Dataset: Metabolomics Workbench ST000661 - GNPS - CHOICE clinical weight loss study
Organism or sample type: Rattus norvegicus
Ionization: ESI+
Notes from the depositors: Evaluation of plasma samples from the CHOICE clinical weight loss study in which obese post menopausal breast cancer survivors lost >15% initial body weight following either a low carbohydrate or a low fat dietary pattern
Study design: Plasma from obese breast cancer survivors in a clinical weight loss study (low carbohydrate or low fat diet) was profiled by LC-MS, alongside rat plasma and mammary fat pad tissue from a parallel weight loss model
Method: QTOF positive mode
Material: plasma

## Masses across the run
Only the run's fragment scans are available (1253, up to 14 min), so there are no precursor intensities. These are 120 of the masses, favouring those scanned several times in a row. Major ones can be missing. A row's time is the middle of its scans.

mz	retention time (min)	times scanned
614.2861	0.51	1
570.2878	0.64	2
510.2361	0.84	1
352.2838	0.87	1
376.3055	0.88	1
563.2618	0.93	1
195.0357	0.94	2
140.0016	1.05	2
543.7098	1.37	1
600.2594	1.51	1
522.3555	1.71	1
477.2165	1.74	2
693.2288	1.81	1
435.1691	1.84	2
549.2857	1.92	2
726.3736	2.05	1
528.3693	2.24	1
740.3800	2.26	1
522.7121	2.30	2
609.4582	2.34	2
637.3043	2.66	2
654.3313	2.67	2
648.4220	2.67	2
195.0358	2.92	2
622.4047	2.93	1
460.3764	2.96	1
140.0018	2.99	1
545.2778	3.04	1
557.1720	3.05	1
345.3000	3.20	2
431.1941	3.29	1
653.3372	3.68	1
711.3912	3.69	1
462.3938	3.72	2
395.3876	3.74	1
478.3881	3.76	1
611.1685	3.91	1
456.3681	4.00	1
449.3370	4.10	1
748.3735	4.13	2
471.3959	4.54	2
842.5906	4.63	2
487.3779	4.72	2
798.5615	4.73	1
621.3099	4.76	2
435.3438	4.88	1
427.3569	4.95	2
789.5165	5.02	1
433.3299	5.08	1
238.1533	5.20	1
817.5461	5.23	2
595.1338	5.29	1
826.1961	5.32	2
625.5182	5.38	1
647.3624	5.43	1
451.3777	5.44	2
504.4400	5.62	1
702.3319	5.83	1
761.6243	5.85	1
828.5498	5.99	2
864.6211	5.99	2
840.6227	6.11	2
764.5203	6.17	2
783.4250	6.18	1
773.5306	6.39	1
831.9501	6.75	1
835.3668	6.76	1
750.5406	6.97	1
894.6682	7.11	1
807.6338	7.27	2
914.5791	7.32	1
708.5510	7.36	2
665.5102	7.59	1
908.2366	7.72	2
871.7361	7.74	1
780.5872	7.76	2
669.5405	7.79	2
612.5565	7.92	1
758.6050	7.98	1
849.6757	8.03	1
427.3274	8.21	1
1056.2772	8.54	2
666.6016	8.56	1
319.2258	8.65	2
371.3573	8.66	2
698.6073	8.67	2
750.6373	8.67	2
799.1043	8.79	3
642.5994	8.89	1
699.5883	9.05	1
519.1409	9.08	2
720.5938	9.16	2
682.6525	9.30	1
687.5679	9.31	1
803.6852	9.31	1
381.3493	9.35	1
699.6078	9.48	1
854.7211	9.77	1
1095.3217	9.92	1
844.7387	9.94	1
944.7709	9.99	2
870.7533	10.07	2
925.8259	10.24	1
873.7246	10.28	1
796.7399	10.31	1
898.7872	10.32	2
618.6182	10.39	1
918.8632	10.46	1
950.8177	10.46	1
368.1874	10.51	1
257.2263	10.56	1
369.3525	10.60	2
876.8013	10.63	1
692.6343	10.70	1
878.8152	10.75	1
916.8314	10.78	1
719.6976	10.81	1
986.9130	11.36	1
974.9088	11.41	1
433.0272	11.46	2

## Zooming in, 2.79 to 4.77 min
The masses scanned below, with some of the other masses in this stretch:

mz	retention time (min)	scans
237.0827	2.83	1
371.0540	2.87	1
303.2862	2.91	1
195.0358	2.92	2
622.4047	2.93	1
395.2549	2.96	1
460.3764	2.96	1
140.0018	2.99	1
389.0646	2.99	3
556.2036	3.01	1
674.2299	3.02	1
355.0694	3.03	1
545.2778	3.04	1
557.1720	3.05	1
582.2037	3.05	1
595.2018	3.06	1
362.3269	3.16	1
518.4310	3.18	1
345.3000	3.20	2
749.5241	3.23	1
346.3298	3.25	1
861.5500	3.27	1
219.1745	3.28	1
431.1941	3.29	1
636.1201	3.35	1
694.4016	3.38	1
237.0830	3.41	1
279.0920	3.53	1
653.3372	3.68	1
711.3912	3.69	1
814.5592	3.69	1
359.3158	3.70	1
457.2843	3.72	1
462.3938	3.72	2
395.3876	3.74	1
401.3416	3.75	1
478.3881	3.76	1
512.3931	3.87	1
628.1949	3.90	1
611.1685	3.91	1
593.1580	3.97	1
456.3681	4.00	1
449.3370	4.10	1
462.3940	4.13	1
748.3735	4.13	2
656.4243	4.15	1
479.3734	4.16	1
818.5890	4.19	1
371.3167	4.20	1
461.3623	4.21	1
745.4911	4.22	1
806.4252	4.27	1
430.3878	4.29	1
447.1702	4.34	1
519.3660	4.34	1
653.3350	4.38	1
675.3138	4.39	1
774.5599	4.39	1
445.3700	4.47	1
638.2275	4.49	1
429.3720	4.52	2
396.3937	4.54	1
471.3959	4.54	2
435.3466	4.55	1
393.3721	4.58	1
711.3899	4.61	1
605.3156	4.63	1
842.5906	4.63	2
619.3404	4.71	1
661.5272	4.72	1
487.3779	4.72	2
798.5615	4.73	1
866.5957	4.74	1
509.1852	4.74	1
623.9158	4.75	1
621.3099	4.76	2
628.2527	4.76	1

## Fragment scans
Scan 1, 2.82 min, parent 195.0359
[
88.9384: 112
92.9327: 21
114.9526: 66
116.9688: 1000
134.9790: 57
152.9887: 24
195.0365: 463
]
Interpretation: Reads as inorganic or metal-containing ion.

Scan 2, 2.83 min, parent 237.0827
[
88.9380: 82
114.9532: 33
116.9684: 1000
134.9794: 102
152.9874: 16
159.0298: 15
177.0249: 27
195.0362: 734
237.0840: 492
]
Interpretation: Reads as inorganic or metal-containing ion.

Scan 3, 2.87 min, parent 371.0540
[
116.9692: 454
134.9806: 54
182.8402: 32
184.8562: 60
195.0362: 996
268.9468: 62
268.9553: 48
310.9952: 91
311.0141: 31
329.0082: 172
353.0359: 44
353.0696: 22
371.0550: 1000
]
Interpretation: Reads as metal adduct ion.

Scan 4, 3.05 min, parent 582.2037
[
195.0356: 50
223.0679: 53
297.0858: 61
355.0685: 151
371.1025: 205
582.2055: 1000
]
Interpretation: Reads as siloxane background ion.

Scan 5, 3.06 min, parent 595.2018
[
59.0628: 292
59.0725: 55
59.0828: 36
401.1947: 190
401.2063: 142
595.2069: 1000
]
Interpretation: Ion formula probably C28H28N8NaO6+.

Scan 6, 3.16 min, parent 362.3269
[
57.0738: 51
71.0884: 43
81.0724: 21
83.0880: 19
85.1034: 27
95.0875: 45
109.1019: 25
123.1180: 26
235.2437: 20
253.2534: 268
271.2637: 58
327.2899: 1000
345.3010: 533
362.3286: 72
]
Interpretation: Probably MG 17:0, C20H40O4, as [M+NH4]+.
Peak formulas, by exact mass: 253.2534: C17H33O+; 271.2637: C17H35O2+ (C3H9NO2 lost); 327.2899: C20H39O3+ (H2O + NH3 lost); 345.3010: C20H41O4+ (NH3 lost); 362.3286: C20H44NO4+ (precursor)

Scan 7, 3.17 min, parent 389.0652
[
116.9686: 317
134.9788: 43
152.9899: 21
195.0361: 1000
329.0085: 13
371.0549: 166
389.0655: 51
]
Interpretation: Possibly a dimer of the ion at 195.0361. Mass differences fit H2O to 371.0549. Formula: undetermined. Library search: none.

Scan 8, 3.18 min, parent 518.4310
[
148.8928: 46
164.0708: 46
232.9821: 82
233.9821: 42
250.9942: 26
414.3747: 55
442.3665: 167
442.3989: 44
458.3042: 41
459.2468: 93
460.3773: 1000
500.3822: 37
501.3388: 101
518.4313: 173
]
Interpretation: Tentative formulas, best first: C31H56N3O3+, score 0.29. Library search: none.

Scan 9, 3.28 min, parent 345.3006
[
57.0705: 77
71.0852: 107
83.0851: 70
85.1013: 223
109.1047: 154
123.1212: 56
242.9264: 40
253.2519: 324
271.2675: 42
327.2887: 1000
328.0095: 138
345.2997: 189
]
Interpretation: Elutes with scan 6, and the two masses fit one molecule, C20H40O4, as [M+NH4]+ there and [M+H]+ here. Tentatively the lipid MG 17:0 (C20H40O4, [M+H]+).
Peak formulas, by exact mass: 57.0705: C4H9+; 71.0852: C5H11+; 83.0851: C6H11+; 85.1013: C6H13+; 253.2519: C17H33O+ (C3H8O3 lost); 327.2887: C20H39O3+ (H2O lost); 345.2997: C20H41O4+ (precursor)

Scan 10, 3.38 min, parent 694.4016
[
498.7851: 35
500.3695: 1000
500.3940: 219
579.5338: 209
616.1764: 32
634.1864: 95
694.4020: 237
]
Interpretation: Tentative formulas, best first: C33H60NO14+, score 0.18. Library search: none.

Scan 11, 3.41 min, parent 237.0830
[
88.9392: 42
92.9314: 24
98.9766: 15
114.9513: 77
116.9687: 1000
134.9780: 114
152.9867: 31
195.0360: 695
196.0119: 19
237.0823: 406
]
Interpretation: Reads as inorganic or metal-containing ion.

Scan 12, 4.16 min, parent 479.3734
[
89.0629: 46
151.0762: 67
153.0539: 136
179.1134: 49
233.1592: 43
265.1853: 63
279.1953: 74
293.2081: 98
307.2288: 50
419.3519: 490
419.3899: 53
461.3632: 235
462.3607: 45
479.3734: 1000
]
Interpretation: Ion C29H51O5+, likely [M+H]+ of C29H50O5; structure open.
Peak formulas, by exact mass: 151.0762: C9H11O2+; 153.0539: C8H9O3+; 279.1953: C17H27O3+; 307.2288: C19H31O3+; 419.3519: C27H47O3+ (C2H4O2 lost); 461.3632: C29H49O4+ (H2O lost); 479.3734: C29H51O5+ (precursor)

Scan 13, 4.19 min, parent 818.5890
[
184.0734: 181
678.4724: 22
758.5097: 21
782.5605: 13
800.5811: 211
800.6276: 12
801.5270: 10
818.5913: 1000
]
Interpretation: Ion C44H85NO10P+, likely [M+H]+ of C44H84NO10P; structure open. Class: Glycerophospholipids. A better scan would help confirm this.
Peak formulas, by exact mass: 184.0734: C5H15NO4P+; 678.4724: C35H69NO9P+; 800.5811: C44H83NO9P+ (H2O lost); 818.5913: C44H85NO10P+ (precursor)

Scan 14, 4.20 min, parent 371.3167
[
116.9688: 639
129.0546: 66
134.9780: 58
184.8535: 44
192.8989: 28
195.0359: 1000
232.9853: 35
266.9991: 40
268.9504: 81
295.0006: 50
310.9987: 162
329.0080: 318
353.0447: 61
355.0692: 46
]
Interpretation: Ion formula probably C22H43O4+. A better scan would help confirm this. Much of the strong signal is not assigned to this ion.

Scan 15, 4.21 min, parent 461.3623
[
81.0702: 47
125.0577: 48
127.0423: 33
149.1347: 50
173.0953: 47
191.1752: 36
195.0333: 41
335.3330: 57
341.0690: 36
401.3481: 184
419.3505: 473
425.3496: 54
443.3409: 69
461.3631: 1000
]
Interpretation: Comes out with scan 12, and the two masses fit one molecule, C29H50O5, as [M+H]+ there and [M+H-H2O]+ here. The ion is then C29H49O4+.
Peak formulas, by exact mass: 81.0702: C6H9+; 335.3330: C23H43O+; 419.3505: C27H47O3+ (C2H2O lost); 461.3631: C29H49O4+ (precursor)

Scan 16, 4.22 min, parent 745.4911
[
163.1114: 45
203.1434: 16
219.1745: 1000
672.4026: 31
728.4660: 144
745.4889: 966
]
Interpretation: [M+NH4]+ of C44H61N3O6; best candidate, uncertain: CC(C)(C)c1cc(Cn2c(=O)n(Cc3cc(C(C)(C)C)c(O)c(C(C)(C)C)c3)c(=O)n(Cc3cc(C(C)(C)C)c(O)c(C(C)(C)C)c3)c2=O)ccc1O. Class: Benzene and substituted derivatives.
Candidates for C44H61N3O6 [M+NH4]+, with the chance of each: 0.67 CC(C)(C)c1cc(Cn2c(=O)n(Cc3cc(C(C)(C)C)c(O)c(C(C)(C)C)c3)c(=O)n(Cc3cc(C(C)(C)C)c(O)c(C(C)(C)C)c3)c2=O)ccc1O; 0.33 other
Peak formulas, by exact mass: 163.1114: C11H15O+; 219.1745: C15H23O+; 728.4660: C44H62N3O6+ (NH3 lost); 745.4889: C44H65N4O6+ (precursor)

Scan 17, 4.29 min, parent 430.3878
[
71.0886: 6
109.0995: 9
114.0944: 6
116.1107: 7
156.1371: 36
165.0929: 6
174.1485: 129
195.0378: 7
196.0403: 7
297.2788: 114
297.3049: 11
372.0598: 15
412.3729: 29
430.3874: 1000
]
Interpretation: Ion formula probably C25H52NO4+. A better scan would help confirm this.
Peak formulas, by exact mass: 174.1485: C9H20NO2+; 297.2788: C19H37O2+; 430.3874: C25H52NO4+ (precursor)

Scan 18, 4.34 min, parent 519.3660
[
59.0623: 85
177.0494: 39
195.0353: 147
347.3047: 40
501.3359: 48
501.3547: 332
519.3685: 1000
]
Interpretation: Ion formula probably C29H52NaO6+. A better scan would help confirm this.

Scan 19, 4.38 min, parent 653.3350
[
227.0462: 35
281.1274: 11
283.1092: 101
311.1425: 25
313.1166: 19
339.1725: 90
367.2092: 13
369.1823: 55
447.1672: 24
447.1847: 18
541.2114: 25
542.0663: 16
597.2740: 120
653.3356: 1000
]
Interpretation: Ion formula probably C33H50N4NaO6S+.
Candidates for C33H50N4O6S [M+Na]+, with the chance of each: 0.41 Remikiren, CC(C)(C)S(=O)(=O)CC(Cc1ccccc1)C(=O)NC(Cc1cnc[nH]1)C(=O)NC(CC1CCCCC1)C(O)C(O)C1CC1; 0.59 other
Peak formulas, by exact mass: 447.1672: C19H28N4NaO5S+; 541.2114: C25H34N4NaO6S+; 597.2740: C29H42N4NaO6S+ (C4H8 lost); 653.3356: C33H50N4NaO6S+ (precursor)

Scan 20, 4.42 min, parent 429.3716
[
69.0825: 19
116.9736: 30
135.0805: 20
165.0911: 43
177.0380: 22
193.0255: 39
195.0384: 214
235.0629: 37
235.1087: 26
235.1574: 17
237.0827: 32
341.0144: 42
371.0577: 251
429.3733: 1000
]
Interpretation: Ion formula probably C29H49O2+. A better scan would help confirm this.

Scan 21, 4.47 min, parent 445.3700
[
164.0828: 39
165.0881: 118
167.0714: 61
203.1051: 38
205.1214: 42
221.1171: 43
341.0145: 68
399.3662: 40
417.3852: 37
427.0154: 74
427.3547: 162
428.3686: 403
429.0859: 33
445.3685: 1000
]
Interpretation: Ion formula probably C29H49O3+. A better scan would help confirm this.

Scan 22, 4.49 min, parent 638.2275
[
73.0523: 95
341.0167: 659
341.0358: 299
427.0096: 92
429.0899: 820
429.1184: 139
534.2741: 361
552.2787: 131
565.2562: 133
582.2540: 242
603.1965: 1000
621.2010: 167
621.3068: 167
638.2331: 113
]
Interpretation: Reads as siloxane background ion.

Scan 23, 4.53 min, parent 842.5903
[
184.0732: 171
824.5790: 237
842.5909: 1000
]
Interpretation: Tentatively the lipid PC O-38:5;O3 (C46H84NO10P, [M+H]+).
Peak formulas, by exact mass: 184.0732: C5H15NO4P+; 824.5790: C46H83NO9P+ (H2O lost); 842.5909: C46H85NO10P+ (precursor)

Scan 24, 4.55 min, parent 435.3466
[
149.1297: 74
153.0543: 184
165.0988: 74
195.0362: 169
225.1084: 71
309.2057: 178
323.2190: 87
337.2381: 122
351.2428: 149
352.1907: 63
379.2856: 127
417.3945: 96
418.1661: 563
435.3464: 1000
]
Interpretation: Ion formula probably C27H47O4+.

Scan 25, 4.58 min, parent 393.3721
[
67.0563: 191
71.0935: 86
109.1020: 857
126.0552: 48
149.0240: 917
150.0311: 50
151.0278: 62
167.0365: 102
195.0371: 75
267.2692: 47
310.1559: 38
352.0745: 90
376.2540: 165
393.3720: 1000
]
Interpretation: Ion formula probably C26H49O2+. A better scan would help confirm this.

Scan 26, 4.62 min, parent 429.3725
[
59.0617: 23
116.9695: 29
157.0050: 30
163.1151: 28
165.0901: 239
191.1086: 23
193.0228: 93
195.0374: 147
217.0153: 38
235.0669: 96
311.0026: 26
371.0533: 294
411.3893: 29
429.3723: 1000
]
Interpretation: Ion formula probably C29H49O2+. A better scan would help confirm this.

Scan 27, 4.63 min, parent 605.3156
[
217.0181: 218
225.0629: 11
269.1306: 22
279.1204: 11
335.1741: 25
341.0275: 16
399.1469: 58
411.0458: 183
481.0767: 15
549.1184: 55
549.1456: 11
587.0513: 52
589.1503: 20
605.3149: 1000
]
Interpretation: [M+H]+ of C33H50O6P2; best candidate, uncertain: Bis (2,4-di-tert-butylphenyl) pentaerythritol diphosphite, CC(C)(C)c1ccc(OP2OCC3(CO2)COP(Oc2ccc(C(C)(C)C)cc2C(C)(C)C)OC3)c(C(C)(C)C)c1.
Candidates for C33H50O6P2 [M+H]+, with the chance of each: 0.55 Bis (2,4-di-tert-butylphenyl) pentaerythritol diphosphite, CC(C)(C)c1ccc(OP2OCC3(CO2)COP(Oc2ccc(C(C)(C)C)cc2C(C)(C)C)OC3)c(C(C)(C)C)c1; 0.45 other
Peak formulas, by exact mass: 217.0181: C8H11O3P2+; 269.1306: C14H22O3P+; 335.1741: C12H33O6P2+; 399.1469: C19H29O5P2+; 605.3149: C33H51O6P2+ (precursor)

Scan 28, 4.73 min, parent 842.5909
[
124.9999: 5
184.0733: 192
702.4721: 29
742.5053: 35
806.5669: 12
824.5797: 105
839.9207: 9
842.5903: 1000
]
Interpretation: Ion formula probably C46H85NO10P+.
Peak formulas, by exact mass: 184.0733: C5H15NO4P+; 702.4721: C37H69NO9P+; 742.5053: C40H73NO9P+; 806.5669: C46H81NO8P+ (2 H2O lost); 824.5797: C46H83NO9P+ (H2O lost); 842.5903: C46H85NO10P+ (precursor)

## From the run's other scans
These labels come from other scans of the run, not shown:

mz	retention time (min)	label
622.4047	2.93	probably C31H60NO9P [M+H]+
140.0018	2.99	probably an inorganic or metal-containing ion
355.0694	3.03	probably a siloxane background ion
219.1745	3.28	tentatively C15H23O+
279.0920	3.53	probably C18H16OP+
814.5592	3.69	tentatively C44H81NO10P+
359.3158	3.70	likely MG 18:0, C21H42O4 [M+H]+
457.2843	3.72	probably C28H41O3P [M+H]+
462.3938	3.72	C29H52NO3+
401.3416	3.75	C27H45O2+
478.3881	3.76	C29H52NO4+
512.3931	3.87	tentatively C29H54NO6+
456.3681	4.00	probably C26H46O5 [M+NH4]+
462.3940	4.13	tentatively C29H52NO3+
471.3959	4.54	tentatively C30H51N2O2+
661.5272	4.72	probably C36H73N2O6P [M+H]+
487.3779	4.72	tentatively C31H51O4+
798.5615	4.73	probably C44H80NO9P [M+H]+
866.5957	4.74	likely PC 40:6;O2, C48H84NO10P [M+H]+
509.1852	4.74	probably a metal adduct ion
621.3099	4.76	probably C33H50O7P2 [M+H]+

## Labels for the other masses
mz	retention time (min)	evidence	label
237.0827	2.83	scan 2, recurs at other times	probably an inorganic or metal-containing ion (perhaps background, or a peak's tail)
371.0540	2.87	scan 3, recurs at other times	probably a metal adduct ion (perhaps background, or a peak's tail)
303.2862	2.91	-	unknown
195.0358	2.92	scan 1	probably an inorganic or metal-containing ion
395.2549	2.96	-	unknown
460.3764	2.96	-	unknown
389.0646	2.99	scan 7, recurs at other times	unknown (perhaps background, or a peak's tail)
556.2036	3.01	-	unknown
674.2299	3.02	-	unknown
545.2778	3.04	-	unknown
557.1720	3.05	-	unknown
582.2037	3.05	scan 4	probably a siloxane background ion
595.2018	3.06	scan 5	tentatively C28H28N8NaO6+
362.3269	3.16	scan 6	likely MG 17:0, C20H40O4 [M+NH4]+
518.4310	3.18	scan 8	unknown
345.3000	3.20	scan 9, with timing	probably [M+H]+ of the molecule that gives 362.3269 (likely MG 17:0)
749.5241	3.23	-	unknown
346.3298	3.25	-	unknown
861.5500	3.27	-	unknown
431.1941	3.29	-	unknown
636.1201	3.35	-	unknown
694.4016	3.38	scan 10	unknown
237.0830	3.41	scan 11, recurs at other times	probably an inorganic or metal-containing ion (perhaps background, or a peak's tail)
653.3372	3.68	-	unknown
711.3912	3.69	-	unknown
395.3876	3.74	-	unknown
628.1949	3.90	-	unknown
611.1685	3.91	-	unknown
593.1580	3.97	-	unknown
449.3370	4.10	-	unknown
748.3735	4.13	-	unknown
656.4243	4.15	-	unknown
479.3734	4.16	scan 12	probably C29H50O5 [M+H]+
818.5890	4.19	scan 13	probably C44H84NO10P [M+H]+
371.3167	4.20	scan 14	tentatively C22H43O4+ (the spectrum may be mixed)
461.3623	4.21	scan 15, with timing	probably [M+H-H2O]+ of the molecule that gives 479.3734 (C29H50O5)
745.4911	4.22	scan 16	tentatively CC(C)(C)c1cc(Cn2c(=O)n(Cc3cc(C(C)(C)C)c(O)c(C(C)(C)C)c3)c(=O)n(Cc3cc(C(C)(C)C)c(O)c(C(C)(C)C)c3)c2=O)ccc1O, C44H61N3O6 [M+NH4]+, usually a lab contaminant
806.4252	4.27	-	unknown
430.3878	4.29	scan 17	tentatively C25H52NO4+
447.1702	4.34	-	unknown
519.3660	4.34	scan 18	tentatively C29H52NaO6+
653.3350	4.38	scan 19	tentatively C33H50N4NaO6S+
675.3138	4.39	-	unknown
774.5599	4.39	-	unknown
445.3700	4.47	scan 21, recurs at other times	tentatively C29H49O3+ (perhaps background, or a peak's tail)
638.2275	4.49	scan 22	probably a siloxane background ion
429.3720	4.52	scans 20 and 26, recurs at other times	tentatively C29H49O2+ (perhaps background, or a peak's tail)
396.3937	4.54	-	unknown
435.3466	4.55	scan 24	tentatively C27H47O4+
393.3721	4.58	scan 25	tentatively C26H49O2+
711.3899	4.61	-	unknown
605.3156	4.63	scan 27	tentatively Bis (2,4-di-tert-butylphenyl) pentaerythritol diphosphite, C33H50O6P2 [M+H]+, usually a lab contaminant
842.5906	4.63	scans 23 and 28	tentatively PC O-38:5;O3, C46H84NO10P [M+H]+
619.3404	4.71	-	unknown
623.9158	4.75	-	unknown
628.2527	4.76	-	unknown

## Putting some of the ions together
- At 3.16 min, 2 masses probably come from one molecule, likely MG 17:0 (C20H40O4): 362.3269 [M+NH4]+ and 345.3000 [M+H]+.
- At 4.16 min, 2 masses probably come from one molecule, C29H50O5: 479.3734 [M+H]+ and 461.3623 [M+H-H2O]+.